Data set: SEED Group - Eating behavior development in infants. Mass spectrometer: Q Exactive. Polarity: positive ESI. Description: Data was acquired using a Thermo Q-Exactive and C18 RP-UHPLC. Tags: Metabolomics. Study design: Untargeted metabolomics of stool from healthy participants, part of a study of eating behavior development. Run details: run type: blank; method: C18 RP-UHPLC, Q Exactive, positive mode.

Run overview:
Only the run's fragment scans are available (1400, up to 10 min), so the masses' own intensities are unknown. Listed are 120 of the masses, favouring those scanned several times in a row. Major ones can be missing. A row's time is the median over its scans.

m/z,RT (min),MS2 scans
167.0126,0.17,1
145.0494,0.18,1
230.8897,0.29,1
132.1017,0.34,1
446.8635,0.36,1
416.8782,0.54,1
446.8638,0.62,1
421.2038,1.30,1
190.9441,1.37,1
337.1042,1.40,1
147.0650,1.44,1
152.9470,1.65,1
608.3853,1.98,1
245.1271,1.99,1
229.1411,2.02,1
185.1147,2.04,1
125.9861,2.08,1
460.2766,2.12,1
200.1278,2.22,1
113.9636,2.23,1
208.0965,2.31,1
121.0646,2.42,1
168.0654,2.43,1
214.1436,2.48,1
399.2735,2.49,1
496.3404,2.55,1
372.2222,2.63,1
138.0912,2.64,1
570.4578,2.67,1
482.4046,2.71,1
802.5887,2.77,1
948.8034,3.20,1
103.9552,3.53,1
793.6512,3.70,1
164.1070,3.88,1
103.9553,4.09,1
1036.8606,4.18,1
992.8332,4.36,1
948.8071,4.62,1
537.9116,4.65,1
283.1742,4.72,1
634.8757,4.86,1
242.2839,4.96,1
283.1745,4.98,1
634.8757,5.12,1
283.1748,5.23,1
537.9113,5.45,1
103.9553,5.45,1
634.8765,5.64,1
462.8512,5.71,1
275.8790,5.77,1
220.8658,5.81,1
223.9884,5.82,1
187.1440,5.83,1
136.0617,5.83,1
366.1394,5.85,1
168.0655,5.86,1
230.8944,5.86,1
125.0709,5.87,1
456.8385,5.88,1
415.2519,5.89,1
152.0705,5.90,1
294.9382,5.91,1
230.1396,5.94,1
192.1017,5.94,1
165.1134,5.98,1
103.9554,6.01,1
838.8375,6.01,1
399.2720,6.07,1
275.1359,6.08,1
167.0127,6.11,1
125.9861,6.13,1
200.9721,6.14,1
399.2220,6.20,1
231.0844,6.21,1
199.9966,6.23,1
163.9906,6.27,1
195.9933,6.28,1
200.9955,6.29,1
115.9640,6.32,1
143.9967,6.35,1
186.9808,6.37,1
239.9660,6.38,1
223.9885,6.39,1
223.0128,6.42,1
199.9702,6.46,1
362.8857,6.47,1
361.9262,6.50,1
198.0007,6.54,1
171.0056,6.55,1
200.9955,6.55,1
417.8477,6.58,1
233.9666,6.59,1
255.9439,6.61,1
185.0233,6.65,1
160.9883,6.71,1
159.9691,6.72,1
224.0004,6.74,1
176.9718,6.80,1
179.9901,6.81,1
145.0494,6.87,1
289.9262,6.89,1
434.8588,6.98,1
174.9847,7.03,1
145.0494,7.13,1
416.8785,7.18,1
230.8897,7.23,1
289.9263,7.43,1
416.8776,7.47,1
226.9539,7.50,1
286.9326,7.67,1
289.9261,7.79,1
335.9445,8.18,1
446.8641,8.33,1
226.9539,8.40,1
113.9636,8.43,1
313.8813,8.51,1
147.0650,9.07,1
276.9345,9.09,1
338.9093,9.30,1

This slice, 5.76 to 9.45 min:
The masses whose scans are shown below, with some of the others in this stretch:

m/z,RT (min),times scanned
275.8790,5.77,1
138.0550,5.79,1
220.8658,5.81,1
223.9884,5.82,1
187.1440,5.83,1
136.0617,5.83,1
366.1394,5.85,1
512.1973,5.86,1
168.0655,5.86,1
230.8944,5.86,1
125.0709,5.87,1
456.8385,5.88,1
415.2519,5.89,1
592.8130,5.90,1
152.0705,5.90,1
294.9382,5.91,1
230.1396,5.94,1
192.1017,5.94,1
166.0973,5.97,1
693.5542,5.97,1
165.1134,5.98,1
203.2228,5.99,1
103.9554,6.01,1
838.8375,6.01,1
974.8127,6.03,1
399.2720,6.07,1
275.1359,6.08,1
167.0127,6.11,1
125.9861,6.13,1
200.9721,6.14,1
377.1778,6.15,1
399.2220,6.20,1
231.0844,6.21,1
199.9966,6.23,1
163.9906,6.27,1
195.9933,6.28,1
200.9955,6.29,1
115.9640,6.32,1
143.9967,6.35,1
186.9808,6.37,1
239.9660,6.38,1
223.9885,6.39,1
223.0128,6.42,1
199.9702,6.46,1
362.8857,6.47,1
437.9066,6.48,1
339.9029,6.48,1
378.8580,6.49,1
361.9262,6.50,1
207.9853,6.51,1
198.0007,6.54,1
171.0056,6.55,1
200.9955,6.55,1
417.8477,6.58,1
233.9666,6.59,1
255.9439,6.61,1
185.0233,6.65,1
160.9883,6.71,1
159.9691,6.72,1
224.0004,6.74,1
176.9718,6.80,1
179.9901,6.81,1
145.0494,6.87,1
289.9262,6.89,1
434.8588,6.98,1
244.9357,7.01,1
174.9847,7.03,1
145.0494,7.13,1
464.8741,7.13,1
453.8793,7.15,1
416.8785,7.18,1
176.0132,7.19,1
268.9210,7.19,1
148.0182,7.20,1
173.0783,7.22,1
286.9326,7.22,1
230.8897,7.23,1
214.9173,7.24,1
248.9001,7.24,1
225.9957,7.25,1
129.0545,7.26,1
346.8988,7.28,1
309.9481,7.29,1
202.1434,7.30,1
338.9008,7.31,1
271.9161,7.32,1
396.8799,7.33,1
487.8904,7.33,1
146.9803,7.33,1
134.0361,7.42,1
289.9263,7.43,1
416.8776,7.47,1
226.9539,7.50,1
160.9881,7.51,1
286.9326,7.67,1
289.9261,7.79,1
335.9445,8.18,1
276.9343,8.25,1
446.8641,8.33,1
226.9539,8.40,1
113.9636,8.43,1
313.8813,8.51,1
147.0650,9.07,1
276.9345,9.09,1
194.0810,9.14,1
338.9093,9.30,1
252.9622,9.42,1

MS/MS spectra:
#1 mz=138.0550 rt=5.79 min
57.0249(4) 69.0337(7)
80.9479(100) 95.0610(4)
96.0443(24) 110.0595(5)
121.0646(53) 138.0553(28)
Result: Composition C7H8NO2+; not identified further. May be an in-source fragment.

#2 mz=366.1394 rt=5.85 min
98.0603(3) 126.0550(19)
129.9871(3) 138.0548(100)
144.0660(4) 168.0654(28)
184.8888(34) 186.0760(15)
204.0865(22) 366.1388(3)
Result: Level 2: Gal.beta.1-4GlcNAc | C14H25NO11 | [M+H-H2O]+ | CC(=O)NC1C(O)OC(CO)C(OC2OC(CO)C(O)C(O)C2O)C1O Ambiguous: Glycan Lacto-N-biose (CC(=O)NC1C(O)OC(CO)C(O)C1OC1OC(CO)C(O)C(O)C1O) fits too. Class: Organooxygen compounds.
Peaks:
- 366.1388 C14H24NO10+ (precursor)
- 204.0865 C8H14NO5+
- 186.0760 C8H12NO4+
- 168.0654 C8H10NO3+
- 144.0660 C6H10NO3+
- 138.0548 C7H8NO2+
- 126.0550 C6H8NO2+

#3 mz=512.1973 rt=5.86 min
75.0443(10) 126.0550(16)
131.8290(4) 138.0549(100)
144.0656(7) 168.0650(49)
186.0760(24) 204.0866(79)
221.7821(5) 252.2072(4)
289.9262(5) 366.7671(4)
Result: [M+H-H2O]+ of C20H35NO15; a weak lead is globo-H, CC(=O)NC1C(O)OC(CO)C(O)C1OC1OC(CO)C(O)C(O)C1OC1OC(C)C(O)C(O)C1O or something close to it. Estimated probability 0.52. Class: Organooxygen compounds.
Peaks:
- 204.0866 C8H14NO5+
- 186.0760 C8H12NO4+
- 168.0650 C8H10NO3+
- 144.0656 C6H10NO3+
- 138.0549 C7H8NO2+
- 126.0550 C6H8NO2+
- 75.0443 C3H7O2+
Possible structures for C20H35NO15 [M+H-H2O]+ (probability):
- globo-H, CC(=O)NC1C(O)OC(CO)C(O)C1OC1OC(CO)C(O)C(O)C1OC1OC(C)C(O)C(O)C1O, p=0.18
- Glycan Le-X Trisaccharide, CC(=O)NC1C(O)OC(CO)C(OC2OC(CO)C(O)C(O)C2O)C1OC1OC(C)C(O)C(O)C1O, p=0.08
- Glycan Le-A Trisaccharide, CC(=O)NC1C(O)OC(CO)C(OC2OC(C)C(O)C(O)C2O)C1OC1OC(CO)C(O)C(O)C1O, p=0.06
- something else, p=0.68

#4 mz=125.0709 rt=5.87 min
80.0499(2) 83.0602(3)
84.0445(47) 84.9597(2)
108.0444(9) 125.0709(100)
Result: Composition C6H9N2O+; not identified further. Estimated probability 1.00.
Peaks:
- 125.0709 C6H9N2O+ (precursor)
- 108.0444 C6H6NO+ (loss of NH3)
- 84.0445 C4H6NO+ (loss of C2H3N)
- 83.0602 C4H7N2+ (loss of C2H2O)
- 80.0499 C5H6N+ (loss of CH3NO)

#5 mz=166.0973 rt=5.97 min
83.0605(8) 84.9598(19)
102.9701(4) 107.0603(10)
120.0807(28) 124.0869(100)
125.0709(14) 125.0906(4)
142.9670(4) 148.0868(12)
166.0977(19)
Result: Ion C8H12N3O+, likely [M+H]+ of C8H11N3O; structure open. Estimated probability 0.85.
Peaks:
- 166.0977 C8H12N3O+ (precursor)
- 148.0868 C8H10N3+ (loss of H2O)
- 125.0709 C6H9N2O+ (loss of C2H3N)
- 124.0869 C6H10N3+ (loss of C2H2O)
- 107.0603 C6H7N2+ (loss of C2H5NO)
- 83.0605 C4H7N2+ (loss of C4H5NO)

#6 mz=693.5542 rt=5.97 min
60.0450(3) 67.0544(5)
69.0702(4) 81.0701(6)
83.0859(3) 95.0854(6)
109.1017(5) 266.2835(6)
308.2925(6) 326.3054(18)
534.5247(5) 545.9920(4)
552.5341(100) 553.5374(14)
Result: Ion C37H78N2O7P+, likely [M+H]+ of C37H77N2O7P; structure open. Estimated probability 0.96. Class: Organic phosphoric acids and derivatives.
Peaks:
- 552.5341 C35H70NO3+
- 534.5247 C35H68NO2+
- 326.3054 C20H40NO2+
- 266.2835 C18H36N+
- 109.1017 C8H13+
- 95.0854 C7H11+
- 81.0701 C6H9+
- 67.0544 C5H7+

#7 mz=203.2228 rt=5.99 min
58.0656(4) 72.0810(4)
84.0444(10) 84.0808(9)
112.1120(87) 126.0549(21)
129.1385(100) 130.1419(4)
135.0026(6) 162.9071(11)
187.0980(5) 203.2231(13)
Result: [M+H]+, C10H26N4, NCCCNCCCCNCCCN, Spermine [level 2] No standard was run, so an isomer is possible. Compound class: Organic nitrogen compounds > Organonitrogen compounds.
Peaks:
- 203.2231 C10H27N4+ (precursor)
- 129.1385 C7H17N2+ (loss of C3H10N2)
- 84.0808 C5H10N+
- 72.0810 C4H10N+
- 58.0656 C3H8N+

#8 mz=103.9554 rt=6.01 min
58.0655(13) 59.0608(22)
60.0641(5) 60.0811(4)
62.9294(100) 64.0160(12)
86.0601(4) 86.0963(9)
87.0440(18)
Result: Formula: undetermined. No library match.

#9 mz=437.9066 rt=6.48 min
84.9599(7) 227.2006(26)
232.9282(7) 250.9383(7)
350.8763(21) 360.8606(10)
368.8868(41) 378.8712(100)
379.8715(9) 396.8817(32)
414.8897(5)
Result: Reads as inorganic or metal-containing ion. Estimated probability 0.80.

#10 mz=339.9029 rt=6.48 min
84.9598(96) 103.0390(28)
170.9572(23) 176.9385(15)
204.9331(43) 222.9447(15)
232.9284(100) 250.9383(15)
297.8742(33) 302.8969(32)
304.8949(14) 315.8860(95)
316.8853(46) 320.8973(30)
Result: Reads as inorganic or metal-containing ion. Estimated probability 0.80.

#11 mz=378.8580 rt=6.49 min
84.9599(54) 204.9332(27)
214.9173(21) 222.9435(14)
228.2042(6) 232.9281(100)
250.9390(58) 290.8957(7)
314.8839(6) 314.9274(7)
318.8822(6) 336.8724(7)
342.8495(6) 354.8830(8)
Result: Reads as inorganic or metal-containing ion. Estimated probability 0.80.

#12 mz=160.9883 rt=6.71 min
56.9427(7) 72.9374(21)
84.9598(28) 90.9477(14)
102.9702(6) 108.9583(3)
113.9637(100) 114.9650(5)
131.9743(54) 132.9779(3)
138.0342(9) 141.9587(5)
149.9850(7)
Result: Reads as inorganic or metal-containing ion. Estimated probability 0.80.

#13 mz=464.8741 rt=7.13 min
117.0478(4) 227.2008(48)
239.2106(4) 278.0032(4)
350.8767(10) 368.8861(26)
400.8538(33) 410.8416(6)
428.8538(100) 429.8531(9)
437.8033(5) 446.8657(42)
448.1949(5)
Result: Reads as inorganic or metal-containing ion. Estimated probability 0.80.

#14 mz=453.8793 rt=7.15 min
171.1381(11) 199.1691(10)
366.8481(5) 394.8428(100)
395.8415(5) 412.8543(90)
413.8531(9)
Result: Reads as inorganic or metal-containing ion. Estimated probability 0.80.

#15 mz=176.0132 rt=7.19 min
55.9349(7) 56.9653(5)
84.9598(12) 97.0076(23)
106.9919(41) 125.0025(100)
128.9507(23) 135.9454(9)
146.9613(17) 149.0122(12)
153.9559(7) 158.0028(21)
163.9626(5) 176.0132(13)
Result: Probably not a sample metabolite as such: calcium adduct ion, CaC6H6N3O+. Estimated probability 0.83.

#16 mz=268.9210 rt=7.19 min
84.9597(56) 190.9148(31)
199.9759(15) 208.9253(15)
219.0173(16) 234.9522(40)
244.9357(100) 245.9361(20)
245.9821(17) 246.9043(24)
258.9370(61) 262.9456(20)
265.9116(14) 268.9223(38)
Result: Reads as inorganic or metal-containing ion. Estimated probability 0.80.

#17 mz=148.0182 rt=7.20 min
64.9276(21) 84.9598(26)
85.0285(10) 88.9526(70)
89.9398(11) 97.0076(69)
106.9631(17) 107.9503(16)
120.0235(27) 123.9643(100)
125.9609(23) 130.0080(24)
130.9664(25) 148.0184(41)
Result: Mass differences fit H2O to 130.0080, CO to 120.0235. Small ions: 85.0285 C4H5O2+. Formula: undetermined. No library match.

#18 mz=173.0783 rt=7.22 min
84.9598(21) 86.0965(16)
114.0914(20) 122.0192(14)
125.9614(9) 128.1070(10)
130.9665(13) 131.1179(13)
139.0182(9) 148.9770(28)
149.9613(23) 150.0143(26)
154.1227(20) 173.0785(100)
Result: Formula: undetermined. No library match.

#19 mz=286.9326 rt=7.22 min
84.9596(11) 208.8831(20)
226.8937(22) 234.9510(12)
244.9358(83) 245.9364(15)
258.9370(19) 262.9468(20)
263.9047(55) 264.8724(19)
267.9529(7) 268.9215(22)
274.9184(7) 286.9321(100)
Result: Reads as inorganic or metal-containing ion. Estimated probability 0.80.

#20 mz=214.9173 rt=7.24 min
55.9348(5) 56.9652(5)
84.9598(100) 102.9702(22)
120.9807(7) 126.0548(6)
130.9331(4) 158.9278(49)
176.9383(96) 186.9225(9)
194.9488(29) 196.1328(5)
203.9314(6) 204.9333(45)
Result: Reads as inorganic or metal-containing ion. Estimated probability 0.80.

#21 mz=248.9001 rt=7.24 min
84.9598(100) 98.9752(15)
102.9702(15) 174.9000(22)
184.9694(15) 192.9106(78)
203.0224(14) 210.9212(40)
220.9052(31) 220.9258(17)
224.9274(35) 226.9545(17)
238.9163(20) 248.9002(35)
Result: Reads as inorganic or metal-containing ion. Estimated probability 0.80.

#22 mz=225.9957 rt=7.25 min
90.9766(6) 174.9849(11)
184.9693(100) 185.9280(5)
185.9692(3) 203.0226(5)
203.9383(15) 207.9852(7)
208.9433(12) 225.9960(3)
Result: Reads as inorganic or metal-containing ion. Estimated probability 0.80.

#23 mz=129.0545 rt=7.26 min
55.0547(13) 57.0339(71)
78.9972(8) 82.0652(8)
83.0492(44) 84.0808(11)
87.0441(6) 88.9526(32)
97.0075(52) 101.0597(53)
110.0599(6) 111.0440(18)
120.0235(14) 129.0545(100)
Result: Mass differences fit H2O to 111.0440, CO to 101.0597, CH2O2 to 83.0492, C2H2O3 to 55.0547. Small ions: 111.0440 C6H7O2+, 101.0597 C5H9O2+, 87.0441 C4H7O2+, 83.0492 C5H7O+, 57.0339 C3H5O+, 55.0547 C4H7+. Formula: undetermined. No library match.

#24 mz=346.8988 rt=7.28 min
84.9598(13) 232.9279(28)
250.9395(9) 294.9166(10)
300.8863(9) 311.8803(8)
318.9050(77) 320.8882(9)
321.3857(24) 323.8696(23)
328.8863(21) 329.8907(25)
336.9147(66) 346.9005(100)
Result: Reads as inorganic or metal-containing ion. Estimated probability 0.80.

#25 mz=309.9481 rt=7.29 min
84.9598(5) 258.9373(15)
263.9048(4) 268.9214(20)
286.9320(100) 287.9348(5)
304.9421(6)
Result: Reads as inorganic or metal-containing ion. Estimated probability 0.80.

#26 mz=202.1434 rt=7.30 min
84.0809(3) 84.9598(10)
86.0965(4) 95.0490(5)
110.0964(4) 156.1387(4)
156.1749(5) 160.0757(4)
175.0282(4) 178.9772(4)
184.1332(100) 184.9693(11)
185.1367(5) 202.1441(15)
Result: Best ion formula, uncertain: C10H20NO3+. Estimated probability 0.88.
Peaks:
- 202.1441 C10H20NO3+ (precursor)
- 184.1332 C10H18NO2+ (loss of H2O)
- 156.1387 C9H18NO+ (loss of CH2O2)
- 110.0964 C7H12N+ (loss of C3H8O3)
- 95.0490 C6H7O+
- 86.0965 C5H12N+

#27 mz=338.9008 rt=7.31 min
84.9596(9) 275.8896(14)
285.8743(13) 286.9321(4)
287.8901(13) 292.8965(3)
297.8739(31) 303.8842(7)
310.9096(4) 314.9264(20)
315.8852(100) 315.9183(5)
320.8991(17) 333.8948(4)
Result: Reads as inorganic or metal-containing ion. Estimated probability 0.80.

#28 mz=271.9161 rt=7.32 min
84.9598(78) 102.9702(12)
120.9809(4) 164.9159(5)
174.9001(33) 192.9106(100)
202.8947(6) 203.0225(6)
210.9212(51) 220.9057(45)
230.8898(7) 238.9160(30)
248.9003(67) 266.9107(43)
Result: Reads as inorganic or metal-containing ion. Estimated probability 0.80.

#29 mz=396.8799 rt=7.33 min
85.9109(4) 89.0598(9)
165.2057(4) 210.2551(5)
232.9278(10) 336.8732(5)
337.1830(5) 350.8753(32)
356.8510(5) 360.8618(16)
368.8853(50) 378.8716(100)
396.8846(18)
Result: Reads as inorganic or metal-containing ion. Estimated probability 0.80.

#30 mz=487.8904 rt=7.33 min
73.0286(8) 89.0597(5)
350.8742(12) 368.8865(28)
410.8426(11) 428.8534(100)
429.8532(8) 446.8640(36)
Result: Reads as inorganic or metal-containing ion. Estimated probability 0.80.

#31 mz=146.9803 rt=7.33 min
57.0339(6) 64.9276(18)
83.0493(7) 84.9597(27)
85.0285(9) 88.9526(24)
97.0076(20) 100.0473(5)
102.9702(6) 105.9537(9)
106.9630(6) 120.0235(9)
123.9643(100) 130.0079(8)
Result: Reads as inorganic or metal-containing ion. This scan alone may not settle the call. Estimated probability 0.78.

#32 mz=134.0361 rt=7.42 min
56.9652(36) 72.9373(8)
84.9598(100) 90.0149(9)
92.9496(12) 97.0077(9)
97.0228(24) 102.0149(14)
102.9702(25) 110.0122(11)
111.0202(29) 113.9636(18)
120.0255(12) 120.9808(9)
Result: Probably not a sample metabolite as such: calcium adduct ion, CaC2H10N2O2+. Estimated probability 0.78.

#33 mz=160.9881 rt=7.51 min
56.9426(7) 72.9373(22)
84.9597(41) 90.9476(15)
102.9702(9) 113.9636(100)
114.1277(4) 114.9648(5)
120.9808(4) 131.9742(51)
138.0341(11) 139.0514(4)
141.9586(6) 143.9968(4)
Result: Reads as inorganic or metal-containing ion. Estimated probability 0.80.

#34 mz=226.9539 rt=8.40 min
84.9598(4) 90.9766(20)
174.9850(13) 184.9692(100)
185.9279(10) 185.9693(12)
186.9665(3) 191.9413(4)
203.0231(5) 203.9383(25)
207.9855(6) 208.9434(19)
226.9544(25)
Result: Reads as salt cluster ion. Estimated probability 0.80.

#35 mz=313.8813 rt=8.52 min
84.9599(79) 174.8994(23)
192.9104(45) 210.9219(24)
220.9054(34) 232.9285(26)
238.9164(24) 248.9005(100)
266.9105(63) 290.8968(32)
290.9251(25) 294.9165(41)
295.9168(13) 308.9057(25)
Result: Reads as inorganic or metal-containing ion. Estimated probability 0.80.

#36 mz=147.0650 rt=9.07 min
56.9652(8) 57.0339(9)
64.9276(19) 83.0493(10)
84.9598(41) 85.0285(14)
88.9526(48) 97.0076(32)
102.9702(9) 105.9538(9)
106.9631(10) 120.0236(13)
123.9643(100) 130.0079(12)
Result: Ion C6H11O4+, likely [M+H]+ of C6H10O4; structure open. Some main peaks are unassigned, so the spectrum may be mixed.

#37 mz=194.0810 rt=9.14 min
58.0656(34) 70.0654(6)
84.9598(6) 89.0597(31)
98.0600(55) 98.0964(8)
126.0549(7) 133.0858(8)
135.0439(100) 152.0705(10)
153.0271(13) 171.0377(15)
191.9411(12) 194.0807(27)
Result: Best ion formula, uncertain: C10H12NO3+. The call may need more than this one scan. Estimated probability 0.84.
Peaks:
- 194.0807 C10H12NO3+ (precursor)
- 152.0705 C8H10NO2+ (loss of C2H2O)
- 135.0439 C8H7O2+ (loss of C2H5NO)
- 126.0549 C6H8NO2+ (loss of C4H4O)
- 98.0600 C5H8NO+ (loss of C5H4O2)
- 89.0597 C4H9O2+
- 70.0654 C4H8N+
- 58.0656 C3H8N+

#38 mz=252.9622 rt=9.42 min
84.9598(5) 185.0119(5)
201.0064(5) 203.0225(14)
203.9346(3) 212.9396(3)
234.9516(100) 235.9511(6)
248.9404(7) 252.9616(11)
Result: Reads as inorganic or metal-containing ion. Estimated probability 0.80.

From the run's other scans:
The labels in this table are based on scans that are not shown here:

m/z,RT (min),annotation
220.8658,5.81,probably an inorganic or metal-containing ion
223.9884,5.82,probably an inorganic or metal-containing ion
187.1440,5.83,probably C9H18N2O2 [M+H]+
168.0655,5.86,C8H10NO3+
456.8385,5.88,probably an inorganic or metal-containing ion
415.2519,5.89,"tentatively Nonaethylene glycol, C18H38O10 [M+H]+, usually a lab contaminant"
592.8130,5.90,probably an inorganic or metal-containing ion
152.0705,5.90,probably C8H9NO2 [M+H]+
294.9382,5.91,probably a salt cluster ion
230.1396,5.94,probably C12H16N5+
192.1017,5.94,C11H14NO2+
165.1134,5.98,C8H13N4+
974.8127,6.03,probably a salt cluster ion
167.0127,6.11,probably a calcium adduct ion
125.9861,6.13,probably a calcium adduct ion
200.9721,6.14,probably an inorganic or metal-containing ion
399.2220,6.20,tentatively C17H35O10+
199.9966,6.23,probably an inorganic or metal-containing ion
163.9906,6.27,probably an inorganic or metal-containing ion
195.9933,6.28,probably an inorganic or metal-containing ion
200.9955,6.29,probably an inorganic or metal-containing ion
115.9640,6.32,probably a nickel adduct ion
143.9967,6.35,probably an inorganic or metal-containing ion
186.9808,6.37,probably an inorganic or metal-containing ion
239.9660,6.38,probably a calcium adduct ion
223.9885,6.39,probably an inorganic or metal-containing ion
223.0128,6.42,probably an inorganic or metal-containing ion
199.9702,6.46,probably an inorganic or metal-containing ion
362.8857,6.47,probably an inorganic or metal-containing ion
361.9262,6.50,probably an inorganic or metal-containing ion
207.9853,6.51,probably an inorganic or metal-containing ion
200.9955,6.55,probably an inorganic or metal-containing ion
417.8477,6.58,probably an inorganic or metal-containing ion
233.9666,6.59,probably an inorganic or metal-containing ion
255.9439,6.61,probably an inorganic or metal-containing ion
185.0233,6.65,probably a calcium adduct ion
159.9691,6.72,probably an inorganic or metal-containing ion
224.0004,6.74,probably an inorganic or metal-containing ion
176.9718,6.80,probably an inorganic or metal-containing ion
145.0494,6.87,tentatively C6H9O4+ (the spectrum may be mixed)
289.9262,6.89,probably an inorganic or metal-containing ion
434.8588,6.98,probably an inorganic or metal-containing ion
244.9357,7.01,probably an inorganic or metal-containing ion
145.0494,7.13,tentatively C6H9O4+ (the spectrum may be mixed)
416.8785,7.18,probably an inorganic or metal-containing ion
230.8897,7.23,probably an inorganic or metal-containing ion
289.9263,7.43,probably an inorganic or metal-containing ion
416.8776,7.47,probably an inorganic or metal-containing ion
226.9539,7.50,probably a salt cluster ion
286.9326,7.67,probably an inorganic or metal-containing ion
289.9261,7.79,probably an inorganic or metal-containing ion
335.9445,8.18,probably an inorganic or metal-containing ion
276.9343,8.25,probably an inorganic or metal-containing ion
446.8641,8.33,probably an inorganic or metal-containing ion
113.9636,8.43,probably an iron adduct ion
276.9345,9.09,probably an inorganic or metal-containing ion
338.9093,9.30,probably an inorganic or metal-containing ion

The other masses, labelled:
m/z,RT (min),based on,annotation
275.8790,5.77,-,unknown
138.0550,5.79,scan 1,probably C7H8NO2+
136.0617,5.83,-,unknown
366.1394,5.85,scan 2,"putatively Gal.beta.1-4GlcNAc or an isomer, C14H25NO11 [M+H-H2O]+"
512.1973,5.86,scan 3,"tentatively globo-H or an isomer, C20H35NO15 [M+H-H2O]+"
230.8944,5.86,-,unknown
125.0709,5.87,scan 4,C6H9N2O+
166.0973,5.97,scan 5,probably C8H11N3O [M+H]+
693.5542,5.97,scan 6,probably C37H77N2O7P [M+H]+
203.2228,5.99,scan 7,"putatively Spermine, C10H26N4 [M+H]+"
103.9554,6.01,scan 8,unknown
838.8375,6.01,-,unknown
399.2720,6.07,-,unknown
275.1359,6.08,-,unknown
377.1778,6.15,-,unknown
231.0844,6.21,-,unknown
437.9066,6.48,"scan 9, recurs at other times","probably an inorganic or metal-containing ion (perhaps background, or a peak's tail)"
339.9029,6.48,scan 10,probably an inorganic or metal-containing ion
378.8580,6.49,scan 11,probably an inorganic or metal-containing ion
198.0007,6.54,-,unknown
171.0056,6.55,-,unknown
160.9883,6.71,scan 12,probably an inorganic or metal-containing ion
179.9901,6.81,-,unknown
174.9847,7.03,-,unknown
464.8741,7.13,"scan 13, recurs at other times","probably an inorganic or metal-containing ion (perhaps background, or a peak's tail)"
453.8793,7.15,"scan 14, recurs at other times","probably an inorganic or metal-containing ion (perhaps background, or a peak's tail)"
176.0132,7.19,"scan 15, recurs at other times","probably a calcium adduct ion (perhaps background, or a peak's tail)"
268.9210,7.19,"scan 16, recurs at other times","probably an inorganic or metal-containing ion (perhaps background, or a peak's tail)"
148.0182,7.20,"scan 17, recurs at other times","unknown (perhaps background, or a peak's tail)"
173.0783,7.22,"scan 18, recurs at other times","unknown (perhaps background, or a peak's tail)"
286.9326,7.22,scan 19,probably an inorganic or metal-containing ion
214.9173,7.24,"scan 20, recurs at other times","probably an inorganic or metal-containing ion (perhaps background, or a peak's tail)"
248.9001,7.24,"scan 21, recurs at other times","probably an inorganic or metal-containing ion (perhaps background, or a peak's tail)"
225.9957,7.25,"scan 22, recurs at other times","probably an inorganic or metal-containing ion (perhaps background, or a peak's tail)"
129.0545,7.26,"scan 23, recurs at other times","unknown (perhaps background, or a peak's tail)"
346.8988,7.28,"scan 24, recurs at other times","probably an inorganic or metal-containing ion (perhaps background, or a peak's tail)"
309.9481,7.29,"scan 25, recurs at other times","probably an inorganic or metal-containing ion (perhaps background, or a peak's tail)"
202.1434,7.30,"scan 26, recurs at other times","tentatively C10H20NO3+ (perhaps background, or a peak's tail)"
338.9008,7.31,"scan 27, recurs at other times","probably an inorganic or metal-containing ion (perhaps background, or a peak's tail)"
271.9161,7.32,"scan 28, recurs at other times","probably an inorganic or metal-containing ion (perhaps background, or a peak's tail)"
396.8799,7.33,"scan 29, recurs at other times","probably an inorganic or metal-containing ion (perhaps background, or a peak's tail)"
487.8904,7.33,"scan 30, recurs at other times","probably an inorganic or metal-containing ion (perhaps background, or a peak's tail)"
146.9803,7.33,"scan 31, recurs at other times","probably an inorganic or metal-containing ion (perhaps background, or a peak's tail)"
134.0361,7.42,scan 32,probably a calcium adduct ion
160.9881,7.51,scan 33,probably an inorganic or metal-containing ion
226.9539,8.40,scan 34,probably a salt cluster ion
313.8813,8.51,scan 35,probably an inorganic or metal-containing ion
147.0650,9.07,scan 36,probably C6H10O4 [M+H]+ (the spectrum may be mixed)
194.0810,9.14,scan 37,tentatively C10H12NO3+
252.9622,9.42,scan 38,probably an inorganic or metal-containing ion